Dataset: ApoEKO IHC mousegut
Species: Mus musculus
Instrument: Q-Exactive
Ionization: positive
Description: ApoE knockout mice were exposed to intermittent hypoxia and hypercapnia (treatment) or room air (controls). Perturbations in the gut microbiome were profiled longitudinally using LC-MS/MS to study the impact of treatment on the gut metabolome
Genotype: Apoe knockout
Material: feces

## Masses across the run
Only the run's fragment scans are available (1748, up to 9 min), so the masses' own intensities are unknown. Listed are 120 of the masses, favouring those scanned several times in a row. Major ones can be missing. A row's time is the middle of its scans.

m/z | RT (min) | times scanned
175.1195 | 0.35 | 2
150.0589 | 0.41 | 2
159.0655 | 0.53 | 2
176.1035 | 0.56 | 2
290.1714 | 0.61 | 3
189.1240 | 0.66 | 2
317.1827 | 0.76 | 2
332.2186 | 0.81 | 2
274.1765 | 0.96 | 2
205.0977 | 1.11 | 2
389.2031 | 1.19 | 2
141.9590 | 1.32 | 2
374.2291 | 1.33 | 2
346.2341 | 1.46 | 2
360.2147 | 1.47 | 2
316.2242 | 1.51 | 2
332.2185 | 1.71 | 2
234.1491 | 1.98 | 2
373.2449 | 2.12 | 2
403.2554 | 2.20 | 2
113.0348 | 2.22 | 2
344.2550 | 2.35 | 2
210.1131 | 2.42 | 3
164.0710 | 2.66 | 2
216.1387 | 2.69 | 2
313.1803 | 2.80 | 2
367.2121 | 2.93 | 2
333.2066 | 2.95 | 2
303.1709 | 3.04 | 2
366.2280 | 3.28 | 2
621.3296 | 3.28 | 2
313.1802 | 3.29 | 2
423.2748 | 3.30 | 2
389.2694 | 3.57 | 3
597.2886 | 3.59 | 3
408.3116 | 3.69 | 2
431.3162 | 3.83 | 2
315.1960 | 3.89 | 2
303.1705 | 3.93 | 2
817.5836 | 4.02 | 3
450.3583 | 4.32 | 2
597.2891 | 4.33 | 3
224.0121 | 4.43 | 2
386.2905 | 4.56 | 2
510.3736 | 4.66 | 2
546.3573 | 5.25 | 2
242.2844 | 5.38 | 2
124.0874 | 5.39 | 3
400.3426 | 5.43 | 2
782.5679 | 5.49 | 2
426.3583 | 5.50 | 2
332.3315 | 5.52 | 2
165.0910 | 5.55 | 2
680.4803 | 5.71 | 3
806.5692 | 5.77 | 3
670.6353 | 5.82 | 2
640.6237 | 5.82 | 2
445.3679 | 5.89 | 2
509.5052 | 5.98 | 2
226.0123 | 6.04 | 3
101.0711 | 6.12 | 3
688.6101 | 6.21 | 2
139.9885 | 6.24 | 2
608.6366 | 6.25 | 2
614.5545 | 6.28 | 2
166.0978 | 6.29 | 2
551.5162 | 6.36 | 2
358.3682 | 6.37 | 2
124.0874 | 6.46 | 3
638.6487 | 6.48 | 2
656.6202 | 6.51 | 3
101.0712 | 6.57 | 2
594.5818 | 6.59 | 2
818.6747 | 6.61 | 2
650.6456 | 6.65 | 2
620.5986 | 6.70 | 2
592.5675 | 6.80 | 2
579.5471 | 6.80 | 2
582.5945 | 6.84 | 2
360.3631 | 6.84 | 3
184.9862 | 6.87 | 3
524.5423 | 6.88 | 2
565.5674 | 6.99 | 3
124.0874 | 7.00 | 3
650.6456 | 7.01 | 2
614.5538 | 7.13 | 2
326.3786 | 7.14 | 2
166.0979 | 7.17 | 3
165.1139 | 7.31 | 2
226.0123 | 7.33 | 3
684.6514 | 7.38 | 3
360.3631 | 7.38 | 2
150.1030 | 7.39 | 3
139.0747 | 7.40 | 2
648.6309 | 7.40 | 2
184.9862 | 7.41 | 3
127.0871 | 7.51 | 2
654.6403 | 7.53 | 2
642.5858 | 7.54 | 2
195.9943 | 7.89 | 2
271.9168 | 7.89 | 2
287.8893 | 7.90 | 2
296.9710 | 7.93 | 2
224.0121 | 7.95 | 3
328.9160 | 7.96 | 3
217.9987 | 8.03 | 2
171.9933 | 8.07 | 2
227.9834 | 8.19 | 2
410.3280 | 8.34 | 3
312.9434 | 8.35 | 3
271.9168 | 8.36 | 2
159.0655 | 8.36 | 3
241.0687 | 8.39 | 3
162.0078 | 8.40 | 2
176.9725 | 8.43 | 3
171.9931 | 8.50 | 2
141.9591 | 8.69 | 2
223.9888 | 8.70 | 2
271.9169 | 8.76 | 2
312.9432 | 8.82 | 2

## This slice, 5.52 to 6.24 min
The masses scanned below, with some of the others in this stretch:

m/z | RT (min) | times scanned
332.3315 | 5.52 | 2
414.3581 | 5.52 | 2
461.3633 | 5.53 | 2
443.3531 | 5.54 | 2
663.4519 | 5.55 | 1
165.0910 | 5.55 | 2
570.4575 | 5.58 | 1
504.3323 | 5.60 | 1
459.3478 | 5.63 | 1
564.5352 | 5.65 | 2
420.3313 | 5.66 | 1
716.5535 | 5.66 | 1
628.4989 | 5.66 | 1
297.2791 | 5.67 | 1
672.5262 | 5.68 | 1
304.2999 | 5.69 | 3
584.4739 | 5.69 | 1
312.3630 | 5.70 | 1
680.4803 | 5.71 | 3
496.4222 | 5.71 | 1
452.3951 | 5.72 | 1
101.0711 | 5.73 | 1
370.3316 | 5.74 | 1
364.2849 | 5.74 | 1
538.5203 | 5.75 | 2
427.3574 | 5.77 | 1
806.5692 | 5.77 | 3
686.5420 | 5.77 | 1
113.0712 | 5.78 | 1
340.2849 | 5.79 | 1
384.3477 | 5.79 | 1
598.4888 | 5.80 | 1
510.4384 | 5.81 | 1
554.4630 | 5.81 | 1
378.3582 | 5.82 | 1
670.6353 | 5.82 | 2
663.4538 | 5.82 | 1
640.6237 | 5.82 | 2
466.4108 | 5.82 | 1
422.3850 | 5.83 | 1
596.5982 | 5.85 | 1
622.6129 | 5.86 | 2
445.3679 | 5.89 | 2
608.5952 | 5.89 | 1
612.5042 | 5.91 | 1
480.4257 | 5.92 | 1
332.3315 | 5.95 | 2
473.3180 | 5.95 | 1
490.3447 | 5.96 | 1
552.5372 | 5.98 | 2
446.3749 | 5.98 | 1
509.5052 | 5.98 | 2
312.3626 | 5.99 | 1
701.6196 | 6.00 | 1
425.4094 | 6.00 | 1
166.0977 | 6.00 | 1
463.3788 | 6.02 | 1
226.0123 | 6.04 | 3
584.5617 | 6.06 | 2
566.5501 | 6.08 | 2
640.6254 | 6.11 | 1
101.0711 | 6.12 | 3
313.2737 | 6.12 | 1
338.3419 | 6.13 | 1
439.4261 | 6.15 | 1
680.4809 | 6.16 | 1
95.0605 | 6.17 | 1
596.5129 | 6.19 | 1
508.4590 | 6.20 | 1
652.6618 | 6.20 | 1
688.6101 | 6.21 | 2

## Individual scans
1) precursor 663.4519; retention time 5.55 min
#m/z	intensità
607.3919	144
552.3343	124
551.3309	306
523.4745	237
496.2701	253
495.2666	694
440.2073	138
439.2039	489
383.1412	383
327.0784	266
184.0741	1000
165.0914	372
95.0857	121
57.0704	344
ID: Neutral losses: C4H8 to 607.3919. Fragments with one fitting formula: 95.0857 C7H11+, 57.0704 C4H9+.

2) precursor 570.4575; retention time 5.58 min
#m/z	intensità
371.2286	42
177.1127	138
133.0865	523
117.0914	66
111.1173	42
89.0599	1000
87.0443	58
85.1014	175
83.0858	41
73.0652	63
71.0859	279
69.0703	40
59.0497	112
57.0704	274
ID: [M+NH4]+ of C29H60O9; a weak lead is CCCCCCCCCCCCCOCCOCCOCCOCCOCCOCCOCCOCCO or something close to it.
Peak formulas, by exact mass:
- 371.2286 C16H35O9+
- 177.1127 C8H17O4+
- 133.0865 C6H13O3+
- 117.0914 C6H13O2+
- 111.1173 C8H15+
- 89.0599 C4H9O2+
- 87.0443 C4H7O2+
- 85.1014 C6H13+
- 83.0858 C6H11+
- 73.0652 C4H9O+
- 71.0859 C5H11+
- 69.0703 C5H9+
- 59.0497 C3H7O+
- 57.0704 C4H9+
Possible structures for C29H60O9 [M+NH4]+ (probability):
- CCCCCCCCCCCCCOCCOCCOCCOCCOCCOCCOCCOCCO 41%
- CC(C)CCCCCCCCCCOCCOCCOCCOCCOCCOCCOCCOCCO 10%
- something else 49%

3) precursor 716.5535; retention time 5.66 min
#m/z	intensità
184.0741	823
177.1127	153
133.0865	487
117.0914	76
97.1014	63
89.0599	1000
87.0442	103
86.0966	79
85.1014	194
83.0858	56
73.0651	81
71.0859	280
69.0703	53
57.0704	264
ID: Fragments with one fitting formula: 133.0865 C6H13O3+, 117.0914 C6H13O2+, 97.1014 C7H13+, 89.0599 C4H9O2+, 87.0442 C4H7O2+, 86.0966 C5H12N+, 85.1014 C6H13+, 83.0858 C6H11+, 73.0651 C4H9O+, 71.0859 C5H11+, 69.0703 C5H9+, 57.0704 C4H9+.

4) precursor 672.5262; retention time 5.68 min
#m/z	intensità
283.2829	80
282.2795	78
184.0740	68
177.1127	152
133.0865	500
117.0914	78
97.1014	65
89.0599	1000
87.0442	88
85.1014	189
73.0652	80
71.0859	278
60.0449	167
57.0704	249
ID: [M+NH4]+ of C34H70O11; a weak lead is CCCCCCCCCCCCCCOCCOCCOCCOCCOCCOCCOCCOCCOCCOCCO or something close to it.
Peak formulas, by exact mass:
- 282.2795 C18H36NO+
- 177.1127 C8H17O4+
- 133.0865 C6H13O3+
- 117.0914 C6H13O2+
- 97.1014 C7H13+
- 89.0599 C4H9O2+
- 87.0442 C4H7O2+
- 85.1014 C6H13+
- 73.0652 C4H9O+
- 71.0859 C5H11+
- 57.0704 C4H9+

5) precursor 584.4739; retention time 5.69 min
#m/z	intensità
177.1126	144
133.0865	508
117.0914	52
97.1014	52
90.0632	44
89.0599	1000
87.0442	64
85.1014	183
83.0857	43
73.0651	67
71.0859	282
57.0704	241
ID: [M+NH4]+ of C30H62O9; a weak lead is CCCCCCCCCCCCCCOCCOCCOCCOCCOCCOCCOCCOCCO or something close to it.
Peak formulas, by exact mass:
- 177.1126 C8H17O4+
- 133.0865 C6H13O3+
- 117.0914 C6H13O2+
- 97.1014 C7H13+
- 89.0599 C4H9O2+
- 87.0442 C4H7O2+
- 85.1014 C6H13+
- 83.0857 C6H11+
- 73.0651 C4H9O+
- 71.0859 C5H11+
- 57.0704 C4H9+

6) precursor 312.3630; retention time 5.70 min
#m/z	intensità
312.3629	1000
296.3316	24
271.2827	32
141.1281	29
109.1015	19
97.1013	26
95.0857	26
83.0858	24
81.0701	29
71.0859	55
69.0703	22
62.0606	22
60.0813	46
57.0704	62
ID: Ion formula probably C21H46N+.

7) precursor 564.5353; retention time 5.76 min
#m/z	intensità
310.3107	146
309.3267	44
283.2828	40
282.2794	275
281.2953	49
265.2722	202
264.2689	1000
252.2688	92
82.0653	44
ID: Fragments are those of a ceramide. Mass fits Cer 18:1;O2/18:1, C36H69NO3, as [M+H]+.
Peak formulas, by exact mass:
- 310.3107 C20H40NO+
- 282.2794 C18H36NO+
- 264.2689 C18H34N+
- 252.2688 C17H34N+
- 82.0653 C5H8N+

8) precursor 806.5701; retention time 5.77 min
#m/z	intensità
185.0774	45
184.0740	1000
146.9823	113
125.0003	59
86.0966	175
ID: [M+H]+ of PC 38:6, C46H80NO8P.
Peak formulas, by exact mass:
- 184.0740 C5H15NO4P+
- 125.0003 C2H6O4P+
- 86.0966 C5H12N+

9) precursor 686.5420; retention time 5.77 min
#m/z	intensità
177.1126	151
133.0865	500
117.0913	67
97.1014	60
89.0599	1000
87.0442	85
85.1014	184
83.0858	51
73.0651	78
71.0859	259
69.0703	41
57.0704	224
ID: [M+NH4]+ of C35H72O11; a weak lead is CCCCCCCCCCCCCCCOCCOCCOCCOCCOCCOCCOCCOCCOCCOCCO or something close to it. Class: Organooxygen compounds.
Peak formulas, by exact mass:
- 177.1126 C8H17O4+
- 133.0865 C6H13O3+
- 117.0913 C6H13O2+
- 97.1014 C7H13+
- 89.0599 C4H9O2+
- 87.0442 C4H7O2+
- 85.1014 C6H13+
- 83.0858 C6H11+
- 73.0651 C4H9O+
- 71.0859 C5H11+
- 69.0703 C5H9+
- 57.0704 C4H9+
Possible structures for C35H72O11 [M+NH4]+ (probability):
- CCCCCCCCCCCCCCCOCCOCCOCCOCCOCCOCCOCCOCCOCCOCCO 40%
- something else 60%

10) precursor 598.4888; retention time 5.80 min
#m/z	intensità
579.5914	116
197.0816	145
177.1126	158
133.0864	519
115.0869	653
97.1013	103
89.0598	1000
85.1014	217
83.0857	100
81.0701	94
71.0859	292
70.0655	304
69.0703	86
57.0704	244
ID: Fragments with one fitting formula: 133.0864 C6H13O3+, 115.0869 C5H11N2O+, 97.1013 C7H13+, 89.0598 C4H9O2+, 85.1014 C6H13+, 83.0857 C6H11+, 81.0701 C6H9+, 71.0859 C5H11+, 70.0655 C4H8N+, 69.0703 C5H9+, 57.0704 C4H9+.

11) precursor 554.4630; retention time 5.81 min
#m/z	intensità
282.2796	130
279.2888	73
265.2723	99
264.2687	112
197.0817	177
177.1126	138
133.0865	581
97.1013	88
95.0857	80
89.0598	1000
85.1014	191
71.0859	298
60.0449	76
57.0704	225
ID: [M+NH4]+ of C29H60O8; a weak lead is CCCCCCCCCCCCCCCOCCOCCOCCOCCOCCOCCOCCO or something close to it. Class: Organooxygen compounds.
Peak formulas, by exact mass:
- 282.2796 C18H36NO+
- 264.2687 C18H34N+
- 197.0817 C10H13O4+
- 97.1013 C7H13+
- 95.0857 C7H11+
- 85.1014 C6H13+
- 71.0859 C5H11+
- 57.0704 C4H9+
Possible structures for C29H60O8 [M+NH4]+ (probability):
- CCCCCCCCCCCCCCCOCCOCCOCCOCCOCCOCCOCCO 38%
- something else 62%

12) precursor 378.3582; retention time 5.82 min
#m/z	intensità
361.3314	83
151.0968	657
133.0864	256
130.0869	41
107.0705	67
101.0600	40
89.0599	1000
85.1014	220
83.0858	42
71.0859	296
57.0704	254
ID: [M+NH4]+ of C21H44O4; a weak lead is 2-[2-(2-pentadecoxyethoxy)ethoxy]ethanol, CCCCCCCCCCCCCCCOCCOCCOCCO or something close to it. Class: Organooxygen compounds.
Peak formulas, by exact mass:
- 361.3314 C21H45O4+ (loss of NH3)
- 151.0968 C6H15O4+
- 107.0705 C4H11O3+
- 101.0600 C5H9O2+
- 85.1014 C6H13+
- 83.0858 C6H11+
- 71.0859 C5H11+
- 57.0704 C4H9+

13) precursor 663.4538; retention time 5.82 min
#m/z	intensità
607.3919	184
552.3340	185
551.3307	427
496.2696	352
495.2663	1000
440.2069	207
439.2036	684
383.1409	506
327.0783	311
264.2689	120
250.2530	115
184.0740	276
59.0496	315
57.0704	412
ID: C42H63O4P, [M+H]+: Tris(2,4-di-tert-butylphenyl)phosphate or an isomer (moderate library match). CC(C)(C)c1ccc(OP(=O)(Oc2ccc(C(C)(C)C)cc2C(C)(C)C)Oc2ccc(C(C)(C)C)cc2C(C)(C)C)c(C(C)(C)C)c1.
Peak formulas, by exact mass:
- 607.3919 C38H56O4P+ (loss of C4H8)
- 551.3307 C34H48O4P+
- 495.2663 C30H40O4P+
- 439.2036 C26H32O4P+
- 383.1409 C22H24O4P+
- 327.0783 C18H16O4P+

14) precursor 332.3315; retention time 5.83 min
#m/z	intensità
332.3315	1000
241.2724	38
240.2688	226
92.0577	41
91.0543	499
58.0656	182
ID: Ion formula C23H42N+; adduct and structure open. Class: Benzene and substituted derivatives.
Peak formulas, by exact mass:
- 332.3315 precursor
- 240.2688 C16H34N+ (loss of C7H8)
- 91.0543 C7H7+
- 58.0656 C3H8N+

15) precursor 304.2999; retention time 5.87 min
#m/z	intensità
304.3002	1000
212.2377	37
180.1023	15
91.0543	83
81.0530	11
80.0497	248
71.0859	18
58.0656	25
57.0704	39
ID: Ion formula C21H38N+; adduct and structure open.
Peak formulas, by exact mass:
- 304.3002 precursor
- 212.2377 C14H30N+ (loss of C7H8)
- 91.0543 C7H7+
- 80.0497 C5H6N+
- 71.0859 C5H11+
- 58.0656 C3H8N+
- 57.0704 C4H9+

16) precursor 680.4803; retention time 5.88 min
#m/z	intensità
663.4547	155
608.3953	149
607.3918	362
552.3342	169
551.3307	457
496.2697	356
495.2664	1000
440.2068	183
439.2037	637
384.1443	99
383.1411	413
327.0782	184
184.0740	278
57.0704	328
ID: Ion formula C42H67NO4P+; adduct and structure open.
Peak formulas, by exact mass:
- 663.4547 C42H64O4P+ (loss of NH3)
- 607.3918 C38H56O4P+ (loss of C4H11N)
- 551.3307 C34H48O4P+
- 495.2664 C30H40O4P+
- 439.2037 C26H32O4P+
- 383.1411 C22H24O4P+
- 327.0782 C18H16O4P+
- 184.0740 C5H15NO4P+
- 57.0704 C4H9+

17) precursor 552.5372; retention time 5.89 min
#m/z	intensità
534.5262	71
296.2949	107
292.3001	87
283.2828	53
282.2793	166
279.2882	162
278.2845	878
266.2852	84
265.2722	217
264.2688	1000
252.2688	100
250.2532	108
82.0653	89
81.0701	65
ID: ceramide; Cer 35:1;O2; C35H69NO3; [M+H]+. Only the total of carbons and double bonds is known.
Peak formulas, by exact mass:
- 534.5262 C35H68NO2+ (loss of H2O)
- 296.2949 C19H38NO+
- 292.3001 C20H38N+
- 282.2793 C18H36NO+
- 278.2845 C19H36N+
- 266.2852 C18H36N+
- 264.2688 C18H34N+
- 252.2688 C17H34N+
- 250.2532 C17H32N+
- 82.0653 C5H8N+
- 81.0701 C6H9+

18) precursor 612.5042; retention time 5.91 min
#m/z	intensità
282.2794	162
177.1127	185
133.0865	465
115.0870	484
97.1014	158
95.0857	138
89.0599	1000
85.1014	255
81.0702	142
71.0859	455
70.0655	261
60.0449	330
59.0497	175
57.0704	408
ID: Ion formula probably C32H70NO9+.
Peak formulas, by exact mass:
- 282.2794 C18H36NO+
- 97.1014 C7H13+
- 95.0857 C7H11+
- 85.1014 C6H13+
- 81.0702 C6H9+
- 71.0859 C5H11+
- 59.0497 C3H7O+
- 57.0704 C4H9+

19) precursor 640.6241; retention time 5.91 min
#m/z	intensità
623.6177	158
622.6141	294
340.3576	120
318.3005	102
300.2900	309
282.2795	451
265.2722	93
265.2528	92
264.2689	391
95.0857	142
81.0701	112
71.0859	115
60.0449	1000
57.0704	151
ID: Ion C40H82NO4+, likely [M+H]+ of C40H81NO4; structure open. Class: Sphingolipids.
Peak formulas, by exact mass:
- 622.6141 C40H80NO3+ (loss of H2O)
- 340.3576 C22H46NO+
- 318.3005 C18H40NO3+
- 300.2900 C18H38NO2+
- 282.2795 C18H36NO+
- 265.2528 C18H33O+
- 264.2689 C18H34N+
- 95.0857 C7H11+
- 81.0701 C6H9+
- 71.0859 C5H11+
- 60.0449 C2H6NO+
- 57.0704 C4H9+

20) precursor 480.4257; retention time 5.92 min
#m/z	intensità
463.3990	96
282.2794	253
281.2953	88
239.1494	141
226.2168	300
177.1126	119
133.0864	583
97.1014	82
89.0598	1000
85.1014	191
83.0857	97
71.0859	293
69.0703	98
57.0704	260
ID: Ion formula C26H58NO6+; adduct and structure open.
Peak formulas, by exact mass:
- 463.3990 C26H55O6+ (loss of NH3)
- 239.1494 C10H23O6+
- 226.2168 C14H28NO+
- 97.1014 C7H13+
- 85.1014 C6H13+
- 83.0857 C6H11+
- 71.0859 C5H11+
- 69.0703 C5H9+
- 57.0704 C4H9+

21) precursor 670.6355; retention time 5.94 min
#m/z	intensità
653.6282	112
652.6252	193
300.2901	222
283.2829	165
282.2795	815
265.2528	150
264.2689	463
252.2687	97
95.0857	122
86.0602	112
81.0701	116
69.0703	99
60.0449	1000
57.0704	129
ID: Ion formula C41H84NO5+; adduct and structure open.
Peak formulas, by exact mass:
- 652.6252 C41H82NO4+ (loss of H2O)
- 300.2901 C18H38NO2+
- 282.2795 C18H36NO+
- 265.2528 C18H33O+
- 264.2689 C18H34N+
- 252.2687 C17H34N+
- 95.0857 C7H11+
- 86.0602 C4H8NO+
- 81.0701 C6H9+
- 69.0703 C5H9+
- 60.0449 C2H6NO+
- 57.0704 C4H9+

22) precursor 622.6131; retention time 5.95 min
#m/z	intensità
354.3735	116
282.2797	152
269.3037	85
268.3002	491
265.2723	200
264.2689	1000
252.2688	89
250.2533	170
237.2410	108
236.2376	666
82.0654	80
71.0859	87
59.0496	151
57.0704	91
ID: Comes out with scan 19, and the two masses fit one molecule, C40H81NO4, as [M+H]+ there and [M+H-H2O]+ here. From this scan alone: [M+H]+ of Cer 40:1;O2, C40H79NO3 (rule-based lipid annotation). Only the total of carbons and double bonds is known.
Peak formulas, by exact mass:
- 354.3735 C23H48NO+
- 282.2797 C18H36NO+
- 268.3002 C18H38N+
- 264.2689 C18H34N+
- 252.2688 C17H34N+
- 250.2533 C17H32N+
- 236.2376 C16H30N+
- 82.0654 C5H8N+
- 71.0859 C5H11+
- 59.0496 C3H7O+
- 57.0704 C4H9+

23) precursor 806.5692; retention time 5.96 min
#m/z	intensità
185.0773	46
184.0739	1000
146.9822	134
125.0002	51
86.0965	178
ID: [M+H]+ of PC 38:6, C46H80NO8P.
Peak formulas, by exact mass:
- 184.0739 C5H15NO4P+
- 125.0002 C2H6O4P+
- 86.0965 C5H12N+

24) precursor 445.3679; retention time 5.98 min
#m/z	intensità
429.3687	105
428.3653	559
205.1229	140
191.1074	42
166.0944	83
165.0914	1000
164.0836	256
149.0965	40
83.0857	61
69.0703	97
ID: Ion formula C29H49O3+; adduct and structure open.
Peak formulas, by exact mass:
- 428.3653 C29H48O2+•
- 205.1229 C13H17O2+
- 191.1074 C12H15O2+
- 165.0914 C10H13O2+
- 164.0836 C10H12O2+•
- 149.0965 C10H13O+
- 83.0857 C6H11+
- 69.0703 C5H9+

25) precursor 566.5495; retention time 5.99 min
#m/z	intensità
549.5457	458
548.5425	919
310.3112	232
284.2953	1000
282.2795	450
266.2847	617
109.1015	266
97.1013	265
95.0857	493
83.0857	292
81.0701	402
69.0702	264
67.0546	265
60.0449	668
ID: Ion formula C36H72NO3+; adduct and structure open.
Peak formulas, by exact mass:
- 548.5425 C36H70NO2+ (loss of H2O)
- 310.3112 C20H40NO+
- 284.2953 C18H38NO+
- 282.2795 C18H36NO+
- 266.2847 C18H36N+
- 109.1015 C8H13+
- 97.1013 C7H13+
- 95.0857 C7H11+
- 83.0857 C6H11+
- 81.0701 C6H9+
- 69.0702 C5H9+
- 67.0546 C5H7+
- 60.0449 C2H6NO+

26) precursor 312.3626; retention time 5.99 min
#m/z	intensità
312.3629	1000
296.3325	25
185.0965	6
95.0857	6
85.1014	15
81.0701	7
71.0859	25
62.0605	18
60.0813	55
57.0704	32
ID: Formula only (level 4): ion C21H46N+; adduct uncertain.
Peak formulas, by exact mass:
- 312.3629 precursor
- 296.3325 C20H42N+ (loss of CH4)
- 85.1014 C6H13+
- 71.0859 C5H11+
- 60.0813 C3H10N+
- 57.0704 C4H9+

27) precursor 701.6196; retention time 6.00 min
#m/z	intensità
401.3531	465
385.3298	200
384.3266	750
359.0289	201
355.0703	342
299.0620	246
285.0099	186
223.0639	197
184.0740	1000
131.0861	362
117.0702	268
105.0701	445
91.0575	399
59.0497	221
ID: Fragments with one fitting formula: 131.0861 C10H11+, 117.0702 C9H9+, 105.0701 C8H9+, 59.0497 C3H7O+.

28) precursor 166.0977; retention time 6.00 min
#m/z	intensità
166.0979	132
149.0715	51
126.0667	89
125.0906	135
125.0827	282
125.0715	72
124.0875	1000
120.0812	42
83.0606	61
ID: Ion formula C8H12N3O+; adduct and structure open.
Peak formulas, by exact mass:
- 166.0979 precursor
- 149.0715 C8H9N2O+ (loss of NH3)
- 126.0667 C5H8N3O+ (loss of C3H4)
- 125.0715 C6H9N2O+ (loss of C2H3N)
- 124.0875 C6H10N3+ (loss of C2H2O)
- 83.0606 C4H7N2+ (loss of C4H5NO)

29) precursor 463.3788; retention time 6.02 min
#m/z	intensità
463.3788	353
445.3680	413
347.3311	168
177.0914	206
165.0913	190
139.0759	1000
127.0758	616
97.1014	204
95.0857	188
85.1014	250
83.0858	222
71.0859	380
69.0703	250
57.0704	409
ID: Ion formula C29H51O4+; adduct and structure open.
Peak formulas, by exact mass:
- 463.3788 precursor
- 445.3680 C29H49O3+ (loss of H2O)
- 347.3311 C24H43O+
- 177.0914 C11H13O2+
- 165.0913 C10H13O2+
- 139.0759 C8H11O2+
- 127.0758 C7H11O2+
- 97.1014 C7H13+
- 95.0857 C7H11+
- 85.1014 C6H13+
- 83.0858 C6H11+
- 71.0859 C5H11+
- 69.0703 C5H9+
- 57.0704 C4H9+

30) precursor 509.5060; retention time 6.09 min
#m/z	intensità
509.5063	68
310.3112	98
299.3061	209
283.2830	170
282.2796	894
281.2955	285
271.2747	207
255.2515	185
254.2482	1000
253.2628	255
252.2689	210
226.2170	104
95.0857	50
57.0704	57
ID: [M+H]+ of C32H64N2O2; a weak lead is N-[2-(tetradecanoylamino)ethyl]hexadecanamide, CCCCCCCCCCCCCCCC(=O)NCCNC(=O)CCCCCCCCCCCCC or something close to it.
Peak formulas, by exact mass:
- 509.5063 precursor
- 310.3112 C20H40NO+
- 299.3061 C18H39N2O+
- 282.2796 C18H36NO+
- 281.2955 C18H37N2+
- 271.2747 C16H35N2O+
- 254.2482 C16H32NO+
- 252.2689 C17H34N+
- 226.2170 C14H28NO+
- 95.0857 C7H11+
- 57.0704 C4H9+
Possible structures for C32H64N2O2 [M+H]+ (probability):
- N-[2-(tetradecanoylamino)ethyl]hexadecanamide, CCCCCCCCCCCCCCCC(=O)NCCNC(=O)CCCCCCCCCCCCC 45%
- something else 55%

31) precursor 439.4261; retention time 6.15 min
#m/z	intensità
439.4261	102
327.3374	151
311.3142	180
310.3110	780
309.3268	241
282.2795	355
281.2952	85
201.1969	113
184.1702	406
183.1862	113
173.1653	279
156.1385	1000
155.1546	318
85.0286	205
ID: Ion C27H55N2O2+, likely [M+H]+ of C27H54N2O2; structure open.
Peak formulas, by exact mass:
- 439.4261 precursor
- 327.3374 C20H43N2O+
- 310.3110 C20H40NO+
- 309.3268 C20H41N2+
- 282.2795 C18H36NO+
- 281.2952 C18H37N2+
- 201.1969 C11H25N2O+
- 184.1702 C11H22NO+
- 183.1862 C11H23N2+
- 173.1653 C9H21N2O+
- 156.1385 C9H18NO+
- 155.1546 C9H19N2+
- 85.0286 C4H5O2+

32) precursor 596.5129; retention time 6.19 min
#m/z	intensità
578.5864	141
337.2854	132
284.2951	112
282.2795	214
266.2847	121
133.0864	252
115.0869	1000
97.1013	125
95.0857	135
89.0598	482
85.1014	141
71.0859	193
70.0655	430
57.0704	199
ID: Fragments with one fitting formula: 133.0864 C6H13O3+, 115.0869 C5H11N2O+, 97.1013 C7H13+, 95.0857 C7H11+, 89.0598 C4H9O2+, 85.1014 C6H13+, 71.0859 C5H11+, 70.0655 C4H8N+, 57.0704 C4H9+.

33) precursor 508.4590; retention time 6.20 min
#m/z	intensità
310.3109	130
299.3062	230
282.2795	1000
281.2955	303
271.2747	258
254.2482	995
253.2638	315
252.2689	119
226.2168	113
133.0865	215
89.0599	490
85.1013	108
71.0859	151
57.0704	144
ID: Fragments with one fitting formula: 133.0865 C6H13O3+, 89.0599 C4H9O2+, 85.1013 C6H13+, 71.0859 C5H11+, 57.0704 C4H9+.

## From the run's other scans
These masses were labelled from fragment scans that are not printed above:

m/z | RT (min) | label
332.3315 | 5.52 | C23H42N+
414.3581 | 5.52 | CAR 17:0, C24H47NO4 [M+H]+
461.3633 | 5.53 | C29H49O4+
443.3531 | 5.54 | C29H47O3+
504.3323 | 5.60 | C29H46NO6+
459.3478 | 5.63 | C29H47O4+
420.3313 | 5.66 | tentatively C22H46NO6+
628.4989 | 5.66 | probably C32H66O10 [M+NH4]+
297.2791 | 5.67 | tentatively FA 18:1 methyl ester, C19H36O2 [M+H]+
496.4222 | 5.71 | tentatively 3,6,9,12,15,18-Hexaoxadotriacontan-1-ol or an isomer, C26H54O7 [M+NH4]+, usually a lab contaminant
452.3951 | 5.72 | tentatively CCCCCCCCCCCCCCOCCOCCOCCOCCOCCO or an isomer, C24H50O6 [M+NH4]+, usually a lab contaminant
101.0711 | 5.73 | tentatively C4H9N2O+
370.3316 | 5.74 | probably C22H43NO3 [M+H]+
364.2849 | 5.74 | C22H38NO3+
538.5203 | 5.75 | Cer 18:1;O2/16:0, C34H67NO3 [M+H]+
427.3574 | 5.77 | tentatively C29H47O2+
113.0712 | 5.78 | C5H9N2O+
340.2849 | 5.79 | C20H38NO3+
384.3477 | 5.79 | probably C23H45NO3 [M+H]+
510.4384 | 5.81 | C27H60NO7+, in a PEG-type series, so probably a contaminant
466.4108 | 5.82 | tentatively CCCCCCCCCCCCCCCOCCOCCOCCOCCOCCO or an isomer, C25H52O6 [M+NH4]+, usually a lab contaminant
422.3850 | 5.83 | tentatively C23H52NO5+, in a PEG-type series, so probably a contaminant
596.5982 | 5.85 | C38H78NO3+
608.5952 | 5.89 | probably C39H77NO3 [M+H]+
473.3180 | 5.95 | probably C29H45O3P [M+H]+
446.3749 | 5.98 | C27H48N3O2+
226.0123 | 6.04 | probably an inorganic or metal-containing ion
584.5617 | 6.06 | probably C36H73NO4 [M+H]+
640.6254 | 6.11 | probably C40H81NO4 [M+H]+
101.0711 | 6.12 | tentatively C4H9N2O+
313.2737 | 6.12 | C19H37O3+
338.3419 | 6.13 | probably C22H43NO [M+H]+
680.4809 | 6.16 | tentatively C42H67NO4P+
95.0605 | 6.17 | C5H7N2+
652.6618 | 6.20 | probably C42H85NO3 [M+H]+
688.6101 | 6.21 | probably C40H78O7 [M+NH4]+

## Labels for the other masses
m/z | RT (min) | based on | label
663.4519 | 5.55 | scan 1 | no label
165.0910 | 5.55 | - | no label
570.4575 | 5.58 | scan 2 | tentatively CCCCCCCCCCCCCOCCOCCOCCOCCOCCOCCOCCOCCO or an isomer, C29H60O9 [M+NH4]+, usually a lab contaminant
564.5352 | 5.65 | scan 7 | Cer 18:1;O2/18:1, C36H69NO3 [M+H]+
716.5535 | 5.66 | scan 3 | no label
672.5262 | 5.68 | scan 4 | tentatively CCCCCCCCCCCCCCOCCOCCOCCOCCOCCOCCOCCOCCOCCOCCO or an isomer, C34H70O11 [M+NH4]+, usually a lab contaminant
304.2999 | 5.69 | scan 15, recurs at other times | C21H38N+ (perhaps background, or a peak's tail)
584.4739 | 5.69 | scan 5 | tentatively CCCCCCCCCCCCCCOCCOCCOCCOCCOCCOCCOCCOCCO or an isomer, C30H62O9 [M+NH4]+, usually a lab contaminant
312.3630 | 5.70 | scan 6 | tentatively C21H46N+
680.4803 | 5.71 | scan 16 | C42H67NO4P+
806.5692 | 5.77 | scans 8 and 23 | PC 38:6, C46H80NO8P [M+H]+
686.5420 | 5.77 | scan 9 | tentatively CCCCCCCCCCCCCCCOCCOCCOCCOCCOCCOCCOCCOCCOCCOCCO or an isomer, C35H72O11 [M+NH4]+, usually a lab contaminant
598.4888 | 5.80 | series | likely a PEG-type polymer or detergent, one of a series with steps of C2H4O
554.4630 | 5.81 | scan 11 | tentatively CCCCCCCCCCCCCCCOCCOCCOCCOCCOCCOCCOCCO or an isomer, C29H60O8 [M+NH4]+, usually a lab contaminant
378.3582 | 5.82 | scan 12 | tentatively 2-[2-(2-pentadecoxyethoxy)ethoxy]ethanol or an isomer, C21H44O4 [M+NH4]+, usually a lab contaminant
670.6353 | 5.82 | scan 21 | C41H84NO5+
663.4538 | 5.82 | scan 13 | tentatively Tris(2,4-di-tert-butylphenyl)phosphate or an isomer, C42H63O4P [M+H]+, usually a lab contaminant
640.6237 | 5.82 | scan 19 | probably C40H81NO4 [M+H]+
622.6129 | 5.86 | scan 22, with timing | Cer 40:1;O2, C40H79NO3 [M+H]+, though it may just be [M+H-H2O]+ of the molecule that gives 640.6237 (C40H81NO4)
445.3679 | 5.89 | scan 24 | C29H49O3+
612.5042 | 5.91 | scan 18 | tentatively C32H70NO9+
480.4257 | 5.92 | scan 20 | C26H58NO6+
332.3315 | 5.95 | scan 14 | C23H42N+
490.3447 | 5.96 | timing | probably [M+NH4]+ of the molecule that gives 473.3180 (C29H45O3P)
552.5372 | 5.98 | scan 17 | Cer 35:1;O2, C35H69NO3 [M+H]+
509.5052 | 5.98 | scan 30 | tentatively N-[2-(tetradecanoylamino)ethyl]hexadecanamide or an isomer, C32H64N2O2 [M+H]+, usually a lab contaminant
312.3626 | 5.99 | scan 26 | C21H46N+
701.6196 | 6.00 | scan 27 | no label
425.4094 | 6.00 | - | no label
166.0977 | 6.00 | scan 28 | C8H12N3O+
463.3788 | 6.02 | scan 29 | C29H51O4+
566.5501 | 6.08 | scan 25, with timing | probably [M+H-H2O]+ of the molecule that gives 584.5617 (C36H73NO4)
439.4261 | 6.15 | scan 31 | probably C27H54N2O2 [M+H]+
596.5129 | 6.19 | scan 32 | no label
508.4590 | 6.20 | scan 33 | no label

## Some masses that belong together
- At 5.95 min, 2 masses probably come from one molecule, C29H45O3P: 473.3180 [M+H]+ and 490.3447 [M+NH4]+.
- At 6.06 min, 2 masses probably come from one molecule, C36H73NO4: 584.5617 [M+H]+ and 566.5501 [M+H-H2O]+.